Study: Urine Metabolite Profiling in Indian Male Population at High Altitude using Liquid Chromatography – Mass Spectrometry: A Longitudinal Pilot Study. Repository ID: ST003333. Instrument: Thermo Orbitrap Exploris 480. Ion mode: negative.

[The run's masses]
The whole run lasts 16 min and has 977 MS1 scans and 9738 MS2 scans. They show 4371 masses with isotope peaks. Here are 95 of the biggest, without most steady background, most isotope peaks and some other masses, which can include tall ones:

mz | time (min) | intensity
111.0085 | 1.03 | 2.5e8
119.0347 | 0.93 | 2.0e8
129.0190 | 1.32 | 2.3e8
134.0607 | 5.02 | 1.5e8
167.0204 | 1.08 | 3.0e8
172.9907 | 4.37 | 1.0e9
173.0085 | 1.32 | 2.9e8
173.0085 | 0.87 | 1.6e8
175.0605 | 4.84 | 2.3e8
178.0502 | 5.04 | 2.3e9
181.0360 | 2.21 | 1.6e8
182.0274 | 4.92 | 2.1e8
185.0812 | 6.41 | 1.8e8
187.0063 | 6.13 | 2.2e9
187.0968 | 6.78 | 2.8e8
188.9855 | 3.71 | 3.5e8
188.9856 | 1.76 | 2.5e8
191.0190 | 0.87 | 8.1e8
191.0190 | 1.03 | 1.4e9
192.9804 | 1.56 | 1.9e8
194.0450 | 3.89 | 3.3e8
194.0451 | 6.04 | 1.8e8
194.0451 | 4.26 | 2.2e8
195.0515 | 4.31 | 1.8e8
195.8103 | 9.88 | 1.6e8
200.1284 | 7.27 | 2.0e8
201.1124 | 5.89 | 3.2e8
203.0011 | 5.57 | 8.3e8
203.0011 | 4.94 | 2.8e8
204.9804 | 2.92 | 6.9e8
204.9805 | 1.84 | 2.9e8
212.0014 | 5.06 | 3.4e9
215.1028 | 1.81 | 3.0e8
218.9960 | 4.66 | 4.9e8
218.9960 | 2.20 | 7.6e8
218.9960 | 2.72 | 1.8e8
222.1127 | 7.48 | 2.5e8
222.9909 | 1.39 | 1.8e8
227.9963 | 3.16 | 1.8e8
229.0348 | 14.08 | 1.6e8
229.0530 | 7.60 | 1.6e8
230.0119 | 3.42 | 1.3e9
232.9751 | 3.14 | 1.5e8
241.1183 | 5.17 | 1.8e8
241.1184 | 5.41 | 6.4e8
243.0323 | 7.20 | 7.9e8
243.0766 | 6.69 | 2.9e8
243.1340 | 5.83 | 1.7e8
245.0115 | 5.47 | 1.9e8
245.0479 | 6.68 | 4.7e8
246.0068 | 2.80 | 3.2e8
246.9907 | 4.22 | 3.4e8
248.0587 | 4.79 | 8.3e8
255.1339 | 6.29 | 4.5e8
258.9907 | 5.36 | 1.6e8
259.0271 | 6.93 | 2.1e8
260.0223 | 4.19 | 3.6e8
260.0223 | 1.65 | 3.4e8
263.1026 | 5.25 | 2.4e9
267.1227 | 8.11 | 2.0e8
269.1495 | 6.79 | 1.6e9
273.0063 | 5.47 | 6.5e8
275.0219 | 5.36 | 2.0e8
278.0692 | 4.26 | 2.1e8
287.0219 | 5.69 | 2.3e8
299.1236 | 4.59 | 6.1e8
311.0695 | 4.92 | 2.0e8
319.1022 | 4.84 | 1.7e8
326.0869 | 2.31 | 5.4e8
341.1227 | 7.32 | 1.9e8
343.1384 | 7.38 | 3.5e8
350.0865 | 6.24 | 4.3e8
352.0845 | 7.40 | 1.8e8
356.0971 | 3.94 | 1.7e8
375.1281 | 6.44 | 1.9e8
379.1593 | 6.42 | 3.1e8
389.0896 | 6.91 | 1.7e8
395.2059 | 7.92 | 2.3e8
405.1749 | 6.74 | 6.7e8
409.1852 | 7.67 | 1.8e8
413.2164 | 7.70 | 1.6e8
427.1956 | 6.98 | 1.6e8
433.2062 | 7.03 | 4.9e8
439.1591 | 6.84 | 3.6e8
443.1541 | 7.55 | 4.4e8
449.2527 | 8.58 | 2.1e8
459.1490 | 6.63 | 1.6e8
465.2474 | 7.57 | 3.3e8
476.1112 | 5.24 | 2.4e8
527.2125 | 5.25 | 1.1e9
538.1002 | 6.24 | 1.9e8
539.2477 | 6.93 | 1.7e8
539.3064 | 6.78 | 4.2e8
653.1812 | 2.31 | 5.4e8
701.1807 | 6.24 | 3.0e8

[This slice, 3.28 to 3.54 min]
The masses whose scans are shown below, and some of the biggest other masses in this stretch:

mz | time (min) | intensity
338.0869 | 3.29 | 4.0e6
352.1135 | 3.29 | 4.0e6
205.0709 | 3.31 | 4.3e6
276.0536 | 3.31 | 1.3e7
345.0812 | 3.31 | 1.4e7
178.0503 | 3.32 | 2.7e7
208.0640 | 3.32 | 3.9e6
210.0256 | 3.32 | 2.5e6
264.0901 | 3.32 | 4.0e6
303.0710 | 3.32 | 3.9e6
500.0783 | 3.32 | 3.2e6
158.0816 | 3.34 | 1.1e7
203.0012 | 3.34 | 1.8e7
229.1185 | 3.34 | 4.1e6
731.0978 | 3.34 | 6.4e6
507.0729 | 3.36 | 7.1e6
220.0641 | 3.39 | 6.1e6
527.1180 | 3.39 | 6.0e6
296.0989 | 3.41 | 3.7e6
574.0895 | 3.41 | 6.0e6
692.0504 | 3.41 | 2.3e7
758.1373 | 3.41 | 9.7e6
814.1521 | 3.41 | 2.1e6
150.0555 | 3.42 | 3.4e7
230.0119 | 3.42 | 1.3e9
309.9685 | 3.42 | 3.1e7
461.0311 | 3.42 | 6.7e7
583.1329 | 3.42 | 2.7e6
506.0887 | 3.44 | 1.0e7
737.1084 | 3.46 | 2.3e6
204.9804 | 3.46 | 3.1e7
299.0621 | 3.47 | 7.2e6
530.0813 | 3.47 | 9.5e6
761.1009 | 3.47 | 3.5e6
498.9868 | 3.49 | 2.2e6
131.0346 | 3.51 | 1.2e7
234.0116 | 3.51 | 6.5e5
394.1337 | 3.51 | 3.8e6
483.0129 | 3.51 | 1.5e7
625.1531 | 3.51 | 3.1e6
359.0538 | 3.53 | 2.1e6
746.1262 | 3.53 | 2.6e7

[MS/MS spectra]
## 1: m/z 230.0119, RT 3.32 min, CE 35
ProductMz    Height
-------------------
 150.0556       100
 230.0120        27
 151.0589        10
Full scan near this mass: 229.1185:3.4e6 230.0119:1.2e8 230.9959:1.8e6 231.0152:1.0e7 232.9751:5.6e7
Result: Likely Paracetamol sulfate, CC(=O)Nc1ccc(OS(=O)(=O)O)cc1 (C8H9NO5S, [M-H]-).
Possible structures for C8H9NO5S [M-H]- (probability):
  Paracetamol sulfate, CC(=O)Nc1ccc(OS(=O)(=O)O)cc1: 86%
  other: 14%
Annotated peaks:
  150.0556 C8H8NO2- (piece *Oc1ccc(NC(C)=O)cc1)
  230.0120 C8H8NO5S- precursor

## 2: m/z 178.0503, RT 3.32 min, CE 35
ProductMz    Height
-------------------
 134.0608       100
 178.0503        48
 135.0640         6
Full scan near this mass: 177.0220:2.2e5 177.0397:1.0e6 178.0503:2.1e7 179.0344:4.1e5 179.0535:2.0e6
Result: Composition C9H8NO3-; not identified further.
Annotated peaks:
  134.0608 C8H8NO- loss of CO2
  178.0503 C9H8NO3- precursor

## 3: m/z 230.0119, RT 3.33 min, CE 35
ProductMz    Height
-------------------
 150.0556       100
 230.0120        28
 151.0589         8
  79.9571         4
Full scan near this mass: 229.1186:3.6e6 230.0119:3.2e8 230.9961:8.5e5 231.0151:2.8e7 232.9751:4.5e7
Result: Likely Paracetamol sulfate, CC(=O)Nc1ccc(OS(=O)(=O)O)cc1 (C8H9NO5S, [M-H]-).
Possible structures for C8H9NO5S [M-H]- (probability):
  Paracetamol sulfate, CC(=O)Nc1ccc(OS(=O)(=O)O)cc1: 86%
  other: 14%
Annotated peaks:
  150.0556 C8H8NO2- (piece *Oc1ccc(NC(C)=O)cc1)
  230.0120 C8H8NO5S- precursor

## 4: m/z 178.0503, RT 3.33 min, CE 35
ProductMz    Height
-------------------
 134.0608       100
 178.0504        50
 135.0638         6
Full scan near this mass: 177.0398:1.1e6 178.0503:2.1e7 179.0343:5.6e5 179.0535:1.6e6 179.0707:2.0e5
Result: Composition C9H8NO3-; not identified further.
Annotated peaks:
  134.0608 C8H8NO- loss of CO2
  178.0504 C9H8NO3- precursor

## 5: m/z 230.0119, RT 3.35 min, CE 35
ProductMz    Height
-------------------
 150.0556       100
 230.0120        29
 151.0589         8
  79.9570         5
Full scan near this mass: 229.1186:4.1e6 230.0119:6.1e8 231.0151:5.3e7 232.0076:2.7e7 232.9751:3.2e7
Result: Likely Paracetamol sulfate, CC(=O)Nc1ccc(OS(=O)(=O)O)cc1 (C8H9NO5S, [M-H]-).
Possible structures for C8H9NO5S [M-H]- (probability):
  Paracetamol sulfate, CC(=O)Nc1ccc(OS(=O)(=O)O)cc1: 86%
  other: 14%
Annotated peaks:
  150.0556 C8H8NO2- (piece *Oc1ccc(NC(C)=O)cc1)
  230.0120 C8H8NO5S- precursor

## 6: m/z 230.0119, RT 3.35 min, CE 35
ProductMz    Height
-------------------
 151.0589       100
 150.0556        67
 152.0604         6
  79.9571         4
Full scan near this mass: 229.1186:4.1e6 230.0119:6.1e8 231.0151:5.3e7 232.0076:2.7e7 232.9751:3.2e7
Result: Composition C8H8NO5S-; not identified further. Much of the strong signal is not assigned to this ion.

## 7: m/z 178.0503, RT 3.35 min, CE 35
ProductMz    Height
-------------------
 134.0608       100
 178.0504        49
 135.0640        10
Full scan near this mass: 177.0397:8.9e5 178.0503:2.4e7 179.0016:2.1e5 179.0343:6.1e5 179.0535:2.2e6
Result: Composition C9H8NO3-; not identified further.
Annotated peaks:
  134.0608 C8H8NO- loss of CO2
  178.0504 C9H8NO3- precursor

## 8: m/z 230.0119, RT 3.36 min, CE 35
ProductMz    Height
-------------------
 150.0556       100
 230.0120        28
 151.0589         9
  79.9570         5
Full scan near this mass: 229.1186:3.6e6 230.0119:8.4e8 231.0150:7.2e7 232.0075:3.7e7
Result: Likely Paracetamol sulfate, CC(=O)Nc1ccc(OS(=O)(=O)O)cc1 (C8H9NO5S, [M-H]-).
Possible structures for C8H9NO5S [M-H]- (probability):
  Paracetamol sulfate, CC(=O)Nc1ccc(OS(=O)(=O)O)cc1: 86%
  other: 14%
Annotated peaks:
  150.0556 C8H8NO2- (piece *Oc1ccc(NC(C)=O)cc1)
  230.0120 C8H8NO5S- precursor

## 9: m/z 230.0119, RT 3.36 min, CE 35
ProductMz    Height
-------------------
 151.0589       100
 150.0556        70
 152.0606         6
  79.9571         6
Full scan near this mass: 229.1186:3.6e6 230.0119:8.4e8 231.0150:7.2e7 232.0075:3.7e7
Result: Composition C8H8NO5S-; not identified further. Much of the strong signal is not assigned to this ion.

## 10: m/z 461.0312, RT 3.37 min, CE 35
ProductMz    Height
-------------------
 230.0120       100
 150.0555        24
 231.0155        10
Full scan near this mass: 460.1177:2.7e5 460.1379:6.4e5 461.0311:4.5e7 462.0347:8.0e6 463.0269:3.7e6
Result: Elutes with scan 1, and together they fit one molecule, C8H9NO5S, as [M-H]- there and [2M-H]- here. That would make the ion C16H17N2O10S2-.
Annotated peaks:
  150.0555 C8H8NO2-
  230.0120 C8H8NO5S-

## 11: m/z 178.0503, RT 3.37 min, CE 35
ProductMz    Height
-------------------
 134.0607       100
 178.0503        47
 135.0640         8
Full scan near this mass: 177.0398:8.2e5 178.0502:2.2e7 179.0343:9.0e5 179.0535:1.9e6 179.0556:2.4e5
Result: Composition C9H8NO3-; not identified further.
Annotated peaks:
  134.0607 C8H8NO- loss of CO2
  178.0503 C9H8NO3- precursor

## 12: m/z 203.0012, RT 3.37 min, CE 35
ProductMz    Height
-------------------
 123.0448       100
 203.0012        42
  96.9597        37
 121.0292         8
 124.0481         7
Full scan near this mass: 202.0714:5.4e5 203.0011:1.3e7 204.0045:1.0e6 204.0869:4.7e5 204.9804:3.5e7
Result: C7H7O5S-; most likely C7H8O5S as [M-H]-. No structure assigned.
Possible structures for C7H8O5S [M-H]- (probability):
  [3-(hydroxymethyl)phenyl] hydrogen sulfate, O=S(=O)(O)Oc1cccc(CO)c1 (in silico): 9%
  O=S(=O)(O)Oc1ccccc1CO (in silico): 8%
  other: 83%
Annotated peaks:
  96.9597 HO4S-
  121.0292 C7H5O2- loss of H2O3S
  123.0448 C7H7O2- loss of SO3
  203.0012 C7H7O5S- precursor

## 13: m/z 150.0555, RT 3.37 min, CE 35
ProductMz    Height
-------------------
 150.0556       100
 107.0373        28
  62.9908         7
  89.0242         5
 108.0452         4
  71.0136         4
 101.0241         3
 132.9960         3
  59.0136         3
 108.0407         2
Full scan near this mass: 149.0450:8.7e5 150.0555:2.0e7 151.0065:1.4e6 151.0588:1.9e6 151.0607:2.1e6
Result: Comes out with scan 1, whose fragments include this mass, so it may be a piece formed before the scan. Without that clue: Composition C8H8NO2-; not identified further. Class: Phenols. Possibly formed in the source.
Annotated peaks:
  59.0136 C2H3O2- loss of C6H5N
  71.0136 C3H3O2- loss of C5H5N
  107.0373 C6H5NO-•
  108.0452 C6H6NO- loss of C2H2O
  150.0556 C8H8NO2- precursor

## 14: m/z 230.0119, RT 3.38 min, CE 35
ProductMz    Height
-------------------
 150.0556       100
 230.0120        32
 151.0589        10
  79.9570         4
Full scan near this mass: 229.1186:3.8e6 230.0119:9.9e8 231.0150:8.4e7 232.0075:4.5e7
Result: Likely Paracetamol sulfate, CC(=O)Nc1ccc(OS(=O)(=O)O)cc1 (C8H9NO5S, [M-H]-).
Possible structures for C8H9NO5S [M-H]- (probability):
  Paracetamol sulfate, CC(=O)Nc1ccc(OS(=O)(=O)O)cc1: 86%
  other: 14%
Annotated peaks:
  150.0556 C8H8NO2- (piece *Oc1ccc(NC(C)=O)cc1)
  230.0120 C8H8NO5S- precursor

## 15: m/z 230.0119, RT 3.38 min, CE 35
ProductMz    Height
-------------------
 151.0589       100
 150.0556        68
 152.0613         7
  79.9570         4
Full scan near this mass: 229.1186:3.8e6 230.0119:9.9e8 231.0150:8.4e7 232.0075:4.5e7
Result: Composition C8H8NO5S-; not identified further. Much of the strong signal is not assigned to this ion.

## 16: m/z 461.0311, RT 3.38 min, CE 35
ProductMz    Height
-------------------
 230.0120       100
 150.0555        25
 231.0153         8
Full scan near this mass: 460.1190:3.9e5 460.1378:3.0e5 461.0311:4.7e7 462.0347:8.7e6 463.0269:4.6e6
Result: Comes out with scan 1, and together they fit one molecule, C8H9NO5S, as [M-H]- there and [2M-H]- here. That would make the ion C16H17N2O10S2-.
Annotated peaks:
  150.0555 C8H8NO2-
  230.0120 C8H8NO5S-

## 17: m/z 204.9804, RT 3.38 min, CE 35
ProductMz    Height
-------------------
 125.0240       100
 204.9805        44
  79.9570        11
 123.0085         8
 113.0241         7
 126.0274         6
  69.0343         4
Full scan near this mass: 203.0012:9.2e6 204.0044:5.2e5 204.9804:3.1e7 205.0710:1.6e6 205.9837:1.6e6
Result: C6H5O6S-; most likely C6H6O6S as [M-H]-. No structure assigned. Class: Organic sulfuric acids and derivatives.
Possible structures for C6H6O6S [M-H]- (probability):
  Pyrogallol-2-O-sulfate, O=S(=O)(O)Oc1c(O)cccc1O: 6%
  4-hydroxycatechol sulfate, O=S(=O)(O)Oc1cc(O)ccc1O: 6%
  Pyrogallol-1-O-sulphate, O=S(=O)(O)Oc1cccc(O)c1O: 4%
  (3,4-dihydroxyphenyl) hydrogen sulfate, O=S(=O)(O)Oc1ccc(O)c(O)c1 (in silico): 4%
  other: 80%
Annotated peaks:
  69.0343 C4H5O-
  113.0241 C5H5O3- loss of CO3S
  125.0240 C6H5O3- loss of SO3
  204.9805 C6H5O6S- precursor

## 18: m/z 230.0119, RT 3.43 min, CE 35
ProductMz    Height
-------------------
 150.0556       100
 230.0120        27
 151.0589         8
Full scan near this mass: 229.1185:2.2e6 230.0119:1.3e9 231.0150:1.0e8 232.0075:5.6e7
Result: Likely Paracetamol sulfate, CC(=O)Nc1ccc(OS(=O)(=O)O)cc1 (C8H9NO5S, [M-H]-).
Possible structures for C8H9NO5S [M-H]- (probability):
  Paracetamol sulfate, CC(=O)Nc1ccc(OS(=O)(=O)O)cc1: 86%
  other: 14%
Annotated peaks:
  150.0556 C8H8NO2- (piece *Oc1ccc(NC(C)=O)cc1)
  230.0120 C8H8NO5S- precursor

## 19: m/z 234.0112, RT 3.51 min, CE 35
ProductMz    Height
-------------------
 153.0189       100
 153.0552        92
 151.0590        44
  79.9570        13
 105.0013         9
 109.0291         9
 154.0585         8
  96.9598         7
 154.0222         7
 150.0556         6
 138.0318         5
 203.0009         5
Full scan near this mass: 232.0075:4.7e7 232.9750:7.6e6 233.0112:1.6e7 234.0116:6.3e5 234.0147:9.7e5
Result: Unknown. The spectrum may be mixed.

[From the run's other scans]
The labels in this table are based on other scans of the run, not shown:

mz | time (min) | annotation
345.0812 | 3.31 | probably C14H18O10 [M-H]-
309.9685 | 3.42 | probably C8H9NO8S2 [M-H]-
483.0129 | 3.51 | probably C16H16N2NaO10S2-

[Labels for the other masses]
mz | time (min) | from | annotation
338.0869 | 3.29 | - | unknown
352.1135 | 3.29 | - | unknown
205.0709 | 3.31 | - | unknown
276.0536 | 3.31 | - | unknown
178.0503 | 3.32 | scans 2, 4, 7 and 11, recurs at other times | C9H8NO3- (perhaps background, or a peak's tail)
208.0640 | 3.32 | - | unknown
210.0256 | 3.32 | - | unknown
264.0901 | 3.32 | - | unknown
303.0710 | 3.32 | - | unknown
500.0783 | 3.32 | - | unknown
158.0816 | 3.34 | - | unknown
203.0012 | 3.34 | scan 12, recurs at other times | probably C7H8O5S [M-H]- (perhaps background, or a peak's tail)
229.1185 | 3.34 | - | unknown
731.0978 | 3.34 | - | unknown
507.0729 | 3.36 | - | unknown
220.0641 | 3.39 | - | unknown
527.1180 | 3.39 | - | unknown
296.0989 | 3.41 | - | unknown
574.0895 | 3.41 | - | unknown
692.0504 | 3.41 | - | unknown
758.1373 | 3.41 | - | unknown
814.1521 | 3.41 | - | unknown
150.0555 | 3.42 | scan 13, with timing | C8H8NO2-, probably an in-source fragment of the molecule that gives 230.0119 (likely Paracetamol sulfate)
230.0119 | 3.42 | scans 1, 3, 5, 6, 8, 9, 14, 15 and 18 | likely Paracetamol sulfate, C8H9NO5S [M-H]-
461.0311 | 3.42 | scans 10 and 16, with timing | probably [2M-H]- of the molecule that gives 230.0119 (likely Paracetamol sulfate)
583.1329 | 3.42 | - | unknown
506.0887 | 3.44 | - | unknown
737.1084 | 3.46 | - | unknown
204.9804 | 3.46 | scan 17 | probably C6H6O6S [M-H]-
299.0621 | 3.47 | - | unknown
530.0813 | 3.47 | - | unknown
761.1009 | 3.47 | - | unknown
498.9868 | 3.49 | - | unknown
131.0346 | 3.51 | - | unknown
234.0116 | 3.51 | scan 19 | unknown
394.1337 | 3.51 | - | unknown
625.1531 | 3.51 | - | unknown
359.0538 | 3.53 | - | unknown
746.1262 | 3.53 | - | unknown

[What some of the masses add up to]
- At 3.42 min, 3 masses probably come from one molecule, likely Paracetamol sulfate (C8H9NO5S): 230.0119 [M-H]-, 461.0311 [2M-H]- and 150.0555 fragment.